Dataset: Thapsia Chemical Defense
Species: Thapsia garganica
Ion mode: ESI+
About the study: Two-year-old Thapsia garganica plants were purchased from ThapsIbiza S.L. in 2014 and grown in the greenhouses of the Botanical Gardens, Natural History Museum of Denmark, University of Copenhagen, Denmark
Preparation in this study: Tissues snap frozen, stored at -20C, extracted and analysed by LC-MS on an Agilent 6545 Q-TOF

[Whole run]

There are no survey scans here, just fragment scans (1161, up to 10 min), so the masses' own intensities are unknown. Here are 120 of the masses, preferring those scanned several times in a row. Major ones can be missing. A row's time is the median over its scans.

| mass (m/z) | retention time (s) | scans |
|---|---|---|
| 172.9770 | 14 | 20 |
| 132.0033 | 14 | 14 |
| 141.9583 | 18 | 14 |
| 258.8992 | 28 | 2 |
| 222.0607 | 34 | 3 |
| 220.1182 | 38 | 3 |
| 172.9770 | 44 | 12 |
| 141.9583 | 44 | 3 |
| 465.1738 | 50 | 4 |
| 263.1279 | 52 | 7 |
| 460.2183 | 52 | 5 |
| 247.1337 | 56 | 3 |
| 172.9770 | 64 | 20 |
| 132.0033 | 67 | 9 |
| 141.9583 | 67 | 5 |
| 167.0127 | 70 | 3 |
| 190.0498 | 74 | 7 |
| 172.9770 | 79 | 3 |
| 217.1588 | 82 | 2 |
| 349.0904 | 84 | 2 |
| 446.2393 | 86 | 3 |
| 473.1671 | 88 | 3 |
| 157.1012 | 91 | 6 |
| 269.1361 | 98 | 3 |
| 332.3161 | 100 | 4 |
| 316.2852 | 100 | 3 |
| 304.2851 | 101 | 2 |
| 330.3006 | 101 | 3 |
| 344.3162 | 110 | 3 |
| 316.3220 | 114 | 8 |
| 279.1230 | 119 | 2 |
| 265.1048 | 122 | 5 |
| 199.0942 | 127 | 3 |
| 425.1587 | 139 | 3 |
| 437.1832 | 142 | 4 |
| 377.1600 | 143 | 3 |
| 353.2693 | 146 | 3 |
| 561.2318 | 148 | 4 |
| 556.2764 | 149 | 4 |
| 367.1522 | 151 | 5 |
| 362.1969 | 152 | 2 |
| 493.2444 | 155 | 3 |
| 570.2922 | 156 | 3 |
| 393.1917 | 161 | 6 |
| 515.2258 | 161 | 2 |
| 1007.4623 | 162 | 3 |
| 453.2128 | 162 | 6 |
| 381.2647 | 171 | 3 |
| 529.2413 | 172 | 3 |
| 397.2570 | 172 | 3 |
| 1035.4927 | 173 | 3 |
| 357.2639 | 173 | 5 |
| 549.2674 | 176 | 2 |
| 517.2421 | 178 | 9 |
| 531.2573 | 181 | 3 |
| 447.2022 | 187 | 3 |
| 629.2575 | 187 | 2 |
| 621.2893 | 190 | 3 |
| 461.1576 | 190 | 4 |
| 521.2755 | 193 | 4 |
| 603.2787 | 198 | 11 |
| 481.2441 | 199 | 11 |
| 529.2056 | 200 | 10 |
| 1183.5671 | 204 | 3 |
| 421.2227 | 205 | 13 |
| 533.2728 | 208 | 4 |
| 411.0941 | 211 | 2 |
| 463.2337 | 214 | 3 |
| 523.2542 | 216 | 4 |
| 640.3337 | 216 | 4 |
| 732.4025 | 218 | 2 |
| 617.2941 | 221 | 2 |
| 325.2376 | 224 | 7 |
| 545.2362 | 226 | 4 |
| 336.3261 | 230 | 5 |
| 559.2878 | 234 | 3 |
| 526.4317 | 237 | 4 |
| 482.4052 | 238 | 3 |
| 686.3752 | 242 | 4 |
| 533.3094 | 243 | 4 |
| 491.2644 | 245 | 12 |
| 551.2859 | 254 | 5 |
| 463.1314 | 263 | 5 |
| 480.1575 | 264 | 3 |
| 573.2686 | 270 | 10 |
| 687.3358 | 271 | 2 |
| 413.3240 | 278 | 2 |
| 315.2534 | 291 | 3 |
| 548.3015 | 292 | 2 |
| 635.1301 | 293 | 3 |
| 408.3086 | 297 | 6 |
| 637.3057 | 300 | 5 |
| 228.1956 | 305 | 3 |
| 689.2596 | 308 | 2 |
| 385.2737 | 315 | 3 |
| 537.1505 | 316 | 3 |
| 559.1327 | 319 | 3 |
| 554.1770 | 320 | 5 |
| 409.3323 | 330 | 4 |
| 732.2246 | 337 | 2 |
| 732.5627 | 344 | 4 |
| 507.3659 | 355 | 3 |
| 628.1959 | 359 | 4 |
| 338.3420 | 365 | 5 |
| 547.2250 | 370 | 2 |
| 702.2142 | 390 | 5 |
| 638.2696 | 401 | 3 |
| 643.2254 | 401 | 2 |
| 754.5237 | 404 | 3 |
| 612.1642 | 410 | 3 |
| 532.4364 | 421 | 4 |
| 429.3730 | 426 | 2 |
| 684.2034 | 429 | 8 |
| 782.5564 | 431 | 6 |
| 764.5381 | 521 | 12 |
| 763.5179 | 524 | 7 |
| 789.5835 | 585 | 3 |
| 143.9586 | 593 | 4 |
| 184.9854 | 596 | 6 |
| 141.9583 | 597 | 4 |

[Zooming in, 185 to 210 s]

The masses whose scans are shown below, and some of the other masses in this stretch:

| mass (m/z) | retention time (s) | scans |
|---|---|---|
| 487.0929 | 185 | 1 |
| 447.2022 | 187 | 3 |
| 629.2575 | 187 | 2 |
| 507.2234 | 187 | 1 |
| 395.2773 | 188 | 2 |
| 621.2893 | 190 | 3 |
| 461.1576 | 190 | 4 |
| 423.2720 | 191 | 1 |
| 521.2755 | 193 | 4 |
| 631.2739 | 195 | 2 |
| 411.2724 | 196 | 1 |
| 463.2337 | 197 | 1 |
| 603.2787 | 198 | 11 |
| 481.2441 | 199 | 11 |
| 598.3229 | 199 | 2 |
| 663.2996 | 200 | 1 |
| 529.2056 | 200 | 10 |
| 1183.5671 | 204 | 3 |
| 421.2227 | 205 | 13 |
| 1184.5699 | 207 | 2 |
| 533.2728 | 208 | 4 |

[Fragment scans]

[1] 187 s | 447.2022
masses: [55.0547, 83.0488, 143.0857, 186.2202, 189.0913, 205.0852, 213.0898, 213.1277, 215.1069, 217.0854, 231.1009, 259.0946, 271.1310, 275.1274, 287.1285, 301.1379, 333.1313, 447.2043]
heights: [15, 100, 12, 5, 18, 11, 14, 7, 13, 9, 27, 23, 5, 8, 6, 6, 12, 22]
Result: Ion C24H31O8+, likely [M+H]+ of C24H30O8; structure open.
Assigned peaks: 55.0547 = C4H7+ | 83.0488 = C5H7O+ | 143.0857 = C11H11+ | 189.0913 = C12H13O2+ | 205.0852 = C12H13O3+ | 213.0898 = C14H13O2+ | 213.1277 = C15H17O+ | 215.1069 = C14H15O2+ | 217.0854 = C13H13O3+ | 231.1009 = C14H15O3+ | 259.0946 = C15H15O4+ (loss of C9H16O4) | 271.1310 = C17H19O3+ (loss of C7H12O5) | 275.1274 = C16H19O4+ (loss of C8H12O4) | 287.1285 = C17H19O4+ (loss of C7H12O4) | 333.1313 = C18H21O6+ (loss of C6H10O2) | 447.2043 = C24H31O8+ precursor

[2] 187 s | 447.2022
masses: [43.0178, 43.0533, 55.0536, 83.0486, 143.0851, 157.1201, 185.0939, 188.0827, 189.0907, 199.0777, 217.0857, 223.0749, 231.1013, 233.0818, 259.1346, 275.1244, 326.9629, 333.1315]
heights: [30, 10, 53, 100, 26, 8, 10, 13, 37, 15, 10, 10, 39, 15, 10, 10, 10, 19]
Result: Ion C24H31O8+, likely [M+H]+ of C24H30O8; structure open.
Assigned peaks: 43.0178 = C2H3O+ | 43.0533 = C3H7+ | 55.0536 = C4H7+ | 83.0486 = C5H7O+ | 143.0851 = C11H11+ | 188.0827 = C12H12O2+• | 189.0907 = C12H13O2+ | 217.0857 = C13H13O3+ | 223.0749 = C15H11O2+ | 231.1013 = C14H15O3+ | 233.0818 = C13H13O4+ | 333.1315 = C18H21O6+ (loss of C6H10O2)

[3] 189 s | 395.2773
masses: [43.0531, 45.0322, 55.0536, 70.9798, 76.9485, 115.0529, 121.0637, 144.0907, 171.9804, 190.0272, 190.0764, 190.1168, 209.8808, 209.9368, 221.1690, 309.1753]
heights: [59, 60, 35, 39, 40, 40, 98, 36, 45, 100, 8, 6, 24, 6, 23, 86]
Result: Fragments with one fitting formula: 55.0536 C4H7+, 45.0322 C2H5O+, 43.0531 C3H7+.

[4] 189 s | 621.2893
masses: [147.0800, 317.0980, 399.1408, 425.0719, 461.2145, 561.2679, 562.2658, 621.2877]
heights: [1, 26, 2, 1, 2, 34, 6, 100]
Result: Tentative composition C30H46NaO12+. Another ion of the same compound would help confirm this.
Assigned peaks: 147.0800 = C10H11O+ | 317.0980 = C15H18NaO6+ | 399.1408 = C20H24NaO7+ | 621.2877 = C30H46NaO12+ precursor

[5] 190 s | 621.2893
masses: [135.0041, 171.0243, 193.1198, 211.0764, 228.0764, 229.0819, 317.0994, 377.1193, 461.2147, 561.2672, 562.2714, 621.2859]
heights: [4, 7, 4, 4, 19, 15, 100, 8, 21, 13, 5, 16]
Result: Tentative composition C30H46NaO12+. Another ion of the same compound would help confirm this.
Assigned peaks: 135.0041 = C5H4NaO3+ | 193.1198 = C10H18NaO2+ | 229.0819 = C12H14NaO3+ | 621.2859 = C30H46NaO12+ precursor

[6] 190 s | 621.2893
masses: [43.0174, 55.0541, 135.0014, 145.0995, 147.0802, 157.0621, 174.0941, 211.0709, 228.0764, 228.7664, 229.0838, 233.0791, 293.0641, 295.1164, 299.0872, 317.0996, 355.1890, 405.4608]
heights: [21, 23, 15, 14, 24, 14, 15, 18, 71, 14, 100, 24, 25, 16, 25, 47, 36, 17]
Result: Fragments with one fitting formula: 55.0541 C4H7+, 43.0174 C2H3O+.

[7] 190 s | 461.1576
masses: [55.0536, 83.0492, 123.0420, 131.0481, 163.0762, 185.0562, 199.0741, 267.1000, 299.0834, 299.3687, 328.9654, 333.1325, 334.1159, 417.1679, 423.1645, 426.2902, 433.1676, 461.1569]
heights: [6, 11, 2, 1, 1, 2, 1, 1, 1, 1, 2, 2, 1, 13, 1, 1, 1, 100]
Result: Ion C25H26NaO7+, likely [M+Na]+ of C25H26O7; structure open.
Assigned peaks: 55.0536 = C4H7+ | 83.0492 = C5H7O+ | 123.0420 = C5H8NaO2+ | 131.0481 = C9H7O+ | 185.0562 = C10H10NaO2+ | 199.0741 = C13H11O2+ | 333.1325 = C18H21O6+ (loss of C7H5NaO) | 334.1159 = C19H19NaO4+• | 417.1679 = C24H26NaO5+ (loss of CO2) | 461.1569 = C25H26NaO7+ precursor

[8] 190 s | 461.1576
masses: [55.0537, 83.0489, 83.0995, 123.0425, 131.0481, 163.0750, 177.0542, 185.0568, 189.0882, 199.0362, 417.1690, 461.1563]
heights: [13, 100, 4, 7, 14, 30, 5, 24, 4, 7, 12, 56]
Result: Ion C25H26NaO7+, likely [M+Na]+ of C25H26O7; structure open.
Assigned peaks: 55.0537 = C4H7+ | 83.0489 = C5H7O+ | 131.0481 = C9H7O+ | 163.0750 = C10H11O2+ | 177.0542 = C10H9O3+ | 185.0568 = C10H10NaO2+ | 189.0882 = C10H14NaO2+ | 199.0362 = C10H8NaO3+ | 417.1690 = C24H26NaO5+ (loss of CO2) | 461.1563 = C25H26NaO7+ precursor

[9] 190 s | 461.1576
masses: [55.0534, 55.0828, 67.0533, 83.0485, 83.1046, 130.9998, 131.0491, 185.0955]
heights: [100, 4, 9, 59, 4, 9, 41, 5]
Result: Ion C25H26NaO7+, likely [M+Na]+ of C25H26O7; structure open. A better scan would help confirm this.
Assigned peaks: 55.0534 = C4H7+ | 67.0533 = C5H7+ | 83.0485 = C5H7O+ | 131.0491 = C9H7O+ | 185.0955 = C13H13O+

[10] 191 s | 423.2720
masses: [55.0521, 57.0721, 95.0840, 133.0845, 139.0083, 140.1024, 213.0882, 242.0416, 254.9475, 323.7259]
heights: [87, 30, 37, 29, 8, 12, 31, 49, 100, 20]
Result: Tentative composition C22H40NaO6+. Another ion of the same compound would help confirm this. Some main peaks are unassigned, so the spectrum may be mixed.

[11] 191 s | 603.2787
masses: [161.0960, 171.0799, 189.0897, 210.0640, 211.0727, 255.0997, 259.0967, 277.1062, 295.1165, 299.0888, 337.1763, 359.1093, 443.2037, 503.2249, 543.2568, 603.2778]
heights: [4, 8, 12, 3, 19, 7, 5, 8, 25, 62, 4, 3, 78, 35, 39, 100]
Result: [M+Na]+ of C30H44O11; best candidate, uncertain: CC=C(C)C(=O)OC1C(C)=C2C(C1OC(=O)CCCCCCC)C(C)(OC(C)=O)CC(O)C1(O)C2OC(=O)C1(C)O. Class: Carboxylic acids and derivatives.
Assigned peaks: 161.0960 = C11H13O+ | 171.0799 = C12H11O+ | 189.0897 = C12H13O2+ | 211.0727 = C12H12NaO2+ | 259.0967 = C15H15O4+ | 277.1062 = C15H17O5+ | 603.2778 = C30H44NaO11+ precursor
Candidates for C30H44O11 [M+Na]+, with the chance of each: CC=C(C)C(=O)OC1C(C)=C2C(C1OC(=O)CCCCCCC)C(C)(OC(C)=O)CC(O)C1(O)C2OC(=O)C1(C)O 0.64 | CC=C(C)C(=O)OC1C(C)=C2C(C1OC(=O)CCCCCCC)C(C)(OC(C)=O)CC1OC(=O)C(C)(O)C1(O)C2O 0.07 | none of these 0.29

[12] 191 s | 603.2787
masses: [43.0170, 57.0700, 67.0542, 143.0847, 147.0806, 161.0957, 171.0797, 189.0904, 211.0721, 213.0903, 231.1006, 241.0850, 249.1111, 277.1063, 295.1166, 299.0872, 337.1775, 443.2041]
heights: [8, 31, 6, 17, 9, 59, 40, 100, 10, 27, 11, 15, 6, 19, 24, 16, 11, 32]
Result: Tentative composition C30H44NaO11+.
Assigned peaks: 43.0170 = C2H3O+ | 57.0700 = C4H9+ | 67.0542 = C5H7+ | 143.0847 = C11H11+ | 147.0806 = C10H11O+ | 161.0957 = C11H13O+ | 171.0797 = C12H11O+ | 189.0904 = C12H13O2+ | 211.0721 = C12H12NaO2+ | 213.0903 = C14H13O2+ | 231.1006 = C14H15O3+ | 241.0850 = C15H13O3+ | 249.1111 = C14H17O4+ | 277.1063 = C15H17O5+ | 295.1166 = C15H19O6+ | 299.0872 = C15H16NaO5+
Candidates for C30H44O11 [M+Na]+, with the chance of each: CC=C(C)C(=O)OC1C(C)=C2C(C1OC(=O)CCCCCCC)C(C)(OC(C)=O)CC(O)C1(O)C2OC(=O)C1(C)O 0.35 | none of these 0.65

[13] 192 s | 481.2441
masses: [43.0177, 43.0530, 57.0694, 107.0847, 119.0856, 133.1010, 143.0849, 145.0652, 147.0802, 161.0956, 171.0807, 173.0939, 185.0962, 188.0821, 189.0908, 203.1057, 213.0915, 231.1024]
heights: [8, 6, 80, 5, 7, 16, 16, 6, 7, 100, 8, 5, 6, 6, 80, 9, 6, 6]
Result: Ion C25H37O9+, likely [M+H]+ of C25H36O9; structure open. A better scan would help confirm this.
Assigned peaks: 43.0177 = C2H3O+ | 43.0530 = C3H7+ | 57.0694 = C4H9+ | 107.0847 = C8H11+ | 119.0856 = C9H11+ | 133.1010 = C10H13+ | 143.0849 = C11H11+ | 145.0652 = C10H9O+ | 147.0802 = C10H11O+ | 161.0956 = C11H13O+ | 171.0807 = C12H11O+ | 185.0962 = C13H13O+ | 189.0908 = C12H13O2+ | 203.1057 = C13H15O2+ | 213.0915 = C14H13O2+ | 231.1024 = C14H15O3+

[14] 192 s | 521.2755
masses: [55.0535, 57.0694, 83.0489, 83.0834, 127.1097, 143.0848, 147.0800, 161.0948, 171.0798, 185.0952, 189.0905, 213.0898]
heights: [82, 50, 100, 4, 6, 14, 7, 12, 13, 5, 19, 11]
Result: Tentative composition C28H41O9+.
Assigned peaks: 55.0535 = C4H7+ | 57.0694 = C4H9+ | 83.0489 = C5H7O+ | 143.0848 = C11H11+ | 147.0800 = C10H11O+ | 161.0948 = C11H13O+ | 171.0798 = C12H11O+ | 185.0952 = C13H13O+ | 189.0905 = C12H13O2+ | 213.0898 = C14H13O2+

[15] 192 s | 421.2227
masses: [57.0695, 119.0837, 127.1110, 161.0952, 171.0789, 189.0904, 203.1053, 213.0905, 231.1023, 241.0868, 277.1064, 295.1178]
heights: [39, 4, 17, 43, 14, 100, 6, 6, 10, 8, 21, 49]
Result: Ion formula C23H33O7+; adduct and structure open. May be an in-source fragment.
Assigned peaks: 57.0695 = C4H9+ | 127.1110 = C8H15O+ | 161.0952 = C11H13O+ | 171.0789 = C12H11O+ | 189.0904 = C12H13O2+ | 203.1053 = C13H15O2+ | 213.0905 = C14H13O2+ | 231.1023 = C14H15O3+ (loss of C9H18O4) | 277.1064 = C15H17O5+ (loss of C8H16O2) | 295.1178 = C15H19O6+ (loss of C8H14O)

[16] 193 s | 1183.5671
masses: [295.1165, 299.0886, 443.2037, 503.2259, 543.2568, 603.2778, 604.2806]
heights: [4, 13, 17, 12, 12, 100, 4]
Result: Ion formula C60H88NaO22+; adduct and structure open. Some main peaks are unassigned, so the spectrum may be mixed.

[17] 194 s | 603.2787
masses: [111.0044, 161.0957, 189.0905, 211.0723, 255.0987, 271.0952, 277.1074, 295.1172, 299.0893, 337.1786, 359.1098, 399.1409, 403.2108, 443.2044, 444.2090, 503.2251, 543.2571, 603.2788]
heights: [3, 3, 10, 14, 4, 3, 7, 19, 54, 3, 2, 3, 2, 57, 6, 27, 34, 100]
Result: [M+Na]+ of C30H44O11; best candidate, uncertain: CC=C(C)C(=O)OC1C(C)=C2C(C1OC(=O)CCCCCCC)C(C)(OC(C)=O)CC(O)C1(O)C2OC(=O)C1(C)O. Class: Carboxylic acids and derivatives.
Assigned peaks: 111.0044 = C3H4NaO3+ | 161.0957 = C11H13O+ | 189.0905 = C12H13O2+ | 211.0723 = C12H12NaO2+ | 255.0987 = C14H16NaO3+ | 277.1074 = C15H17O5+ | 295.1172 = C15H19O6+ | 399.1409 = C20H24NaO7+ | 603.2788 = C30H44NaO11+ precursor
Candidates for C30H44O11 [M+Na]+, with the chance of each: CC=C(C)C(=O)OC1C(C)=C2C(C1OC(=O)CCCCCCC)C(C)(OC(C)=O)CC(O)C1(O)C2OC(=O)C1(C)O 0.64 | CC=C(C)C(=O)OC1C(C)=C2C(C1OC(=O)CCCCCCC)C(C)(OC(C)=O)CC1OC(=O)C(C)(O)C1(O)C2O 0.07 | none of these 0.29

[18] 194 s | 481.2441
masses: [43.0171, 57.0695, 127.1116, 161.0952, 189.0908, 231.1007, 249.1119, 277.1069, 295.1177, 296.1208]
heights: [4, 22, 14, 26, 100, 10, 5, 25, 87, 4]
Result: Ion C25H37O9+, likely [M+H]+ of C25H36O9; structure open.
Assigned peaks: 43.0171 = C2H3O+ | 57.0695 = C4H9+ | 127.1116 = C8H15O+ | 161.0952 = C11H13O+ | 189.0908 = C12H13O2+ | 231.1007 = C14H15O3+ | 249.1119 = C14H17O4+ | 277.1069 = C15H17O5+ | 295.1177 = C15H19O6+ (loss of C10H18O3)

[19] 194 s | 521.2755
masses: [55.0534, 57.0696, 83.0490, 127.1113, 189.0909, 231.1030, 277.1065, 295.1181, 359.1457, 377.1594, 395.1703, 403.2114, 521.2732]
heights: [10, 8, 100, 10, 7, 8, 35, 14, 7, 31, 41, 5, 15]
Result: Tentative composition C28H41O9+. A better scan would help confirm this.
Assigned peaks: 55.0534 = C4H7+ | 57.0696 = C4H9+ | 83.0490 = C5H7O+ | 127.1113 = C8H15O+ | 189.0909 = C12H13O2+ | 277.1065 = C15H17O5+ | 295.1181 = C15H19O6+ | 359.1457 = C20H23O6+ (loss of C8H18O3) | 377.1594 = C20H25O7+ (loss of C8H16O2) | 395.1703 = C20H27O8+ (loss of C8H14O) | 403.2114 = C23H31O6+ (loss of C5H10O3) | 521.2732 = C28H41O9+ precursor

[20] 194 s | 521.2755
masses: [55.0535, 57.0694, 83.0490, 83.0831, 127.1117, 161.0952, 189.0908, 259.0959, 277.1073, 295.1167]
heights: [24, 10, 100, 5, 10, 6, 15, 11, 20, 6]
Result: Tentative composition C28H41O9+.
Assigned peaks: 55.0535 = C4H7+ | 57.0694 = C4H9+ | 83.0490 = C5H7O+ | 127.1117 = C8H15O+ | 161.0952 = C11H13O+ | 189.0908 = C12H13O2+ | 259.0959 = C15H15O4+ | 277.1073 = C15H17O5+ | 295.1167 = C15H19O6+

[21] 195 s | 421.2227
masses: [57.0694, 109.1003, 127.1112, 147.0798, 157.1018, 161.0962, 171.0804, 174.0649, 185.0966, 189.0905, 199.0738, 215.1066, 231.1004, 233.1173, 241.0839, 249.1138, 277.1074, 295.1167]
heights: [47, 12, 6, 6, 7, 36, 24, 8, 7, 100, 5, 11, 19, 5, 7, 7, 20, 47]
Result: Ion C23H33O7+, likely [M+H]+ of C23H32O7; structure open. A better scan would help confirm this.
Assigned peaks: 57.0694 = C4H9+ | 109.1003 = C8H13+ | 127.1112 = C8H15O+ | 147.0798 = C10H11O+ | 157.1018 = C12H13+ | 161.0962 = C11H13O+ | 171.0804 = C12H11O+ | 185.0966 = C13H13O+ | 189.0905 = C12H13O2+ | 199.0738 = C13H11O2+ | 215.1066 = C14H15O2+ | 231.1004 = C14H15O3+ (loss of C9H18O4) | 233.1173 = C14H17O3+ (loss of C9H16O4) | 277.1074 = C15H17O5+ (loss of C8H16O2) | 295.1167 = C15H19O6+ (loss of C8H14O)

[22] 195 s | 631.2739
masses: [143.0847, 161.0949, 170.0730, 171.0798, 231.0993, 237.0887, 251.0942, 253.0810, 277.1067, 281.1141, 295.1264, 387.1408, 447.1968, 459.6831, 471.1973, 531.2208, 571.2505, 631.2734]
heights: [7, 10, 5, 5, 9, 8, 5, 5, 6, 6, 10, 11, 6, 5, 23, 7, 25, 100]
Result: Tentative composition C31H44NaO12+. A better scan would help confirm this.
Assigned peaks: 143.0847 = C11H11+ | 161.0949 = C11H13O+ | 170.0730 = C12H10O+• | 171.0798 = C12H11O+ | 253.0810 = C14H14NaO3+ | 277.1067 = C15H17O5+ | 281.1141 = C16H18NaO3+ | 571.2505 = C29H40NaO10+ (loss of C2H4O2) | 631.2734 = C31H44NaO12+ precursor

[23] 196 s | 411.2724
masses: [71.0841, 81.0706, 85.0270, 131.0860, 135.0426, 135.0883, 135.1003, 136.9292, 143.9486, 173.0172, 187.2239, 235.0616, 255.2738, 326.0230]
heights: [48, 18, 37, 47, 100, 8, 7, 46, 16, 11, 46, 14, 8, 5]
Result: Fragments with one fitting formula: 135.1003 C6H15O3+, 131.0860 C10H11+, 81.0706 C6H9+.

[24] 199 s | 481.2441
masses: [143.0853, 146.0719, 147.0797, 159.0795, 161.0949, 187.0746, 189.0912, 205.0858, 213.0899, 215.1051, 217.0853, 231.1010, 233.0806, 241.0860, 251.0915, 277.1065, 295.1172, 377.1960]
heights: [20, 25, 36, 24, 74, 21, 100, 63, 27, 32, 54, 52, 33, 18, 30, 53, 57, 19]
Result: Ion C25H37O9+, likely [M+H]+ of C25H36O9; structure open. Class: Prenol lipids.
Assigned peaks: 143.0853 = C11H11+ | 146.0719 = C10H10O+• | 147.0797 = C10H11O+ | 159.0795 = C11H11O+ | 161.0949 = C11H13O+ | 187.0746 = C12H11O2+ | 189.0912 = C12H13O2+ | 205.0858 = C12H13O3+ | 213.0899 = C14H13O2+ | 215.1051 = C14H15O2+ | 217.0853 = C13H13O3+ | 231.1010 = C14H15O3+ | 233.0806 = C13H13O4+ | 241.0860 = C15H13O3+ | 251.0915 = C13H15O5+ | 277.1065 = C15H17O5+ | 295.1172 = C15H19O6+ (loss of C10H18O3) | 377.1960 = C21H29O6+ (loss of C4H8O3)

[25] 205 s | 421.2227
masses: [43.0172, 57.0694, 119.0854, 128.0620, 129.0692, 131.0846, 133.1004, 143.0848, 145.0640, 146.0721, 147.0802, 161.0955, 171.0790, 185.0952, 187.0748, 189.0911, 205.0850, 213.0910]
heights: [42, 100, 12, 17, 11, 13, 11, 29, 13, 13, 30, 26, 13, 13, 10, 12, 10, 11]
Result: Ion formula C23H33O7+; adduct and structure open. May be an in-source fragment.
Assigned peaks: 43.0172 = C2H3O+ | 57.0694 = C4H9+ | 119.0854 = C9H11+ | 128.0620 = C10H8+• | 129.0692 = C10H9+ | 131.0846 = C10H11+ | 133.1004 = C10H13+ | 143.0848 = C11H11+ | 145.0640 = C10H9O+ | 146.0721 = C10H10O+• | 147.0802 = C10H11O+ | 161.0955 = C11H13O+ | 171.0790 = C12H11O+ | 185.0952 = C13H13O+ | 187.0748 = C12H11O2+ | 189.0911 = C12H13O2+ | 205.0850 = C12H13O3+ | 213.0910 = C14H13O2+

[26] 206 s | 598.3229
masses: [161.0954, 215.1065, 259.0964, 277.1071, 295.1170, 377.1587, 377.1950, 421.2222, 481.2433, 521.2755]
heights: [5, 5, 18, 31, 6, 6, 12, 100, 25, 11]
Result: This mass peaks at the same time as that of scan 11, and the two masses fit one molecule, C30H44O11, as [M+Na]+ there and [M+NH4]+ here. [M+NH4]+ of C30H44O11; best candidate, uncertain: CC=C(C)C(=O)OC1C(C)=C2C(C1OC(=O)CCCCCCC)C(C)(OC(C)=O)CC(O)C1(O)C2OC(=O)C1(C)O. Class: Carboxylic acids and derivatives.
Assigned peaks: 161.0954 = C11H13O+ | 215.1065 = C14H15O2+ | 259.0964 = C15H15O4+ | 277.1071 = C15H17O5+ | 295.1170 = C15H19O6+ | 377.1587 = C20H25O7+ | 377.1950 = C21H29O6+ | 421.2222 = C23H33O7+ (loss of C7H15NO4) | 481.2433 = C25H37O9+ (loss of C5H11NO2) | 521.2755 = C28H41O9+ (loss of C2H7NO2)
Candidates for C30H44O11 [M+NH4]+, with the chance of each: CC=C(C)C(=O)OC1C(C)=C2C(C1OC(=O)CCCCCCC)C(C)(OC(C)=O)CC(O)C1(O)C2OC(=O)C1(C)O 0.53 | CC=C(C)C(=O)OC1C(C)=C2C(C1OC(=O)CCCCCCC)C(C)(OC(C)=O)CC1OC(=O)C(C)(O)C1(O)C2O 0.16 | none of these 0.31

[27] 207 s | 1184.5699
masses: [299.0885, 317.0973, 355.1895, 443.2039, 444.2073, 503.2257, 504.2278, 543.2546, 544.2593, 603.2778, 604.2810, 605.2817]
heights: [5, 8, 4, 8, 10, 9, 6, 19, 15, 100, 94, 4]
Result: Ion formula C60H88NaO22+; adduct and structure open. The selected precursor is its M+1 isotope peak.

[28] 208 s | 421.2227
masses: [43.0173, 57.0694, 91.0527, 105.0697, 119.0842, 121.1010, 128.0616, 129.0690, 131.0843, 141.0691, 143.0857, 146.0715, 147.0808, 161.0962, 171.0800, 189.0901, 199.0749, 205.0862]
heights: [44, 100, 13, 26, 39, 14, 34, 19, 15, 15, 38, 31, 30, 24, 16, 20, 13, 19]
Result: Ion formula C23H33O7+; adduct and structure open. May be an in-source fragment.
Assigned peaks: 43.0173 = C2H3O+ | 57.0694 = C4H9+ | 105.0697 = C8H9+ | 119.0842 = C9H11+ | 121.1010 = C9H13+ | 128.0616 = C10H8+• | 129.0690 = C10H9+ | 131.0843 = C10H11+ | 141.0691 = C11H9+ | 143.0857 = C11H11+ | 146.0715 = C10H10O+• | 147.0808 = C10H11O+ | 161.0962 = C11H13O+ | 171.0800 = C12H11O+ | 189.0901 = C12H13O2+ | 199.0749 = C13H11O2+ | 205.0862 = C12H13O3+

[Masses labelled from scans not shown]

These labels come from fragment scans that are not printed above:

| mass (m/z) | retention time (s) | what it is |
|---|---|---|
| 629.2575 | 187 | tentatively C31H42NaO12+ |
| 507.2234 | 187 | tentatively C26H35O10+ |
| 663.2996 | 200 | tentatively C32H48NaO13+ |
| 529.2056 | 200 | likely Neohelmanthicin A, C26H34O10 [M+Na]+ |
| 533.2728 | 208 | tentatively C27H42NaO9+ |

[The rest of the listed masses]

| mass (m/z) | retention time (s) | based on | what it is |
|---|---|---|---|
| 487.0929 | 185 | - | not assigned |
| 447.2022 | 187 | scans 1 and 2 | probably C24H30O8 [M+H]+ |
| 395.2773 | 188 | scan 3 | not assigned |
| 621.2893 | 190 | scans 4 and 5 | tentatively C30H46NaO12+ |
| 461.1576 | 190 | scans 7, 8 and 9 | probably C25H26O7 [M+Na]+ |
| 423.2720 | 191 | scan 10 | tentatively C22H40NaO6+ (the spectrum may be mixed) |
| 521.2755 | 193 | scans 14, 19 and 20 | tentatively C28H41O9+ |
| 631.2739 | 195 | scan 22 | tentatively C31H44NaO12+ |
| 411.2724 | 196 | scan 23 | not assigned |
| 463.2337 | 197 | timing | probably [M+H-H2O]+ of the molecule that gives 481.2441 (C25H36O9) |
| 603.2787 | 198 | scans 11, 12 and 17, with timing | probably [M+Na]+ of the molecule that gives 598.3229 (C30H44O11) |
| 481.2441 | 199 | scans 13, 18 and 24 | probably C25H36O9 [M+H]+ |
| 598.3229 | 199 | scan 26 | tentatively CC=C(C)C(=O)OC1C(C)=C2C(C1OC(=O)CCCCCCC)C(C)(OC(C)=O)CC(O)C1(O)C2OC(=O)C1(C)O, C30H44O11 [M+NH4]+ |
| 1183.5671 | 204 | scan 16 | probably C60H88NaO22+ (the spectrum may be mixed) |
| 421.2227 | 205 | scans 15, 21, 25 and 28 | probably C23H32O7 [M+H]+ |
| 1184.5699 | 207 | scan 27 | perhaps an isotope peak of C60H88NaO22+ |

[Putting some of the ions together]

- At 199 s, 2 masses probably come from one molecule, C25H36O9: 481.2441 [M+H]+ and 463.2337 [M+H-H2O]+.
- At 199 s, 2 masses probably come from one molecule, tentatively CC=C(C)C(=O)OC1C(C)=C2C(C1OC(=O)CCCCCCC)C(C)(OC(C)=O)CC(O)C1(O)C2OC(=O)C1(C)O (C30H44O11): 598.3229 [M+NH4]+ and 603.2787 [M+Na]+.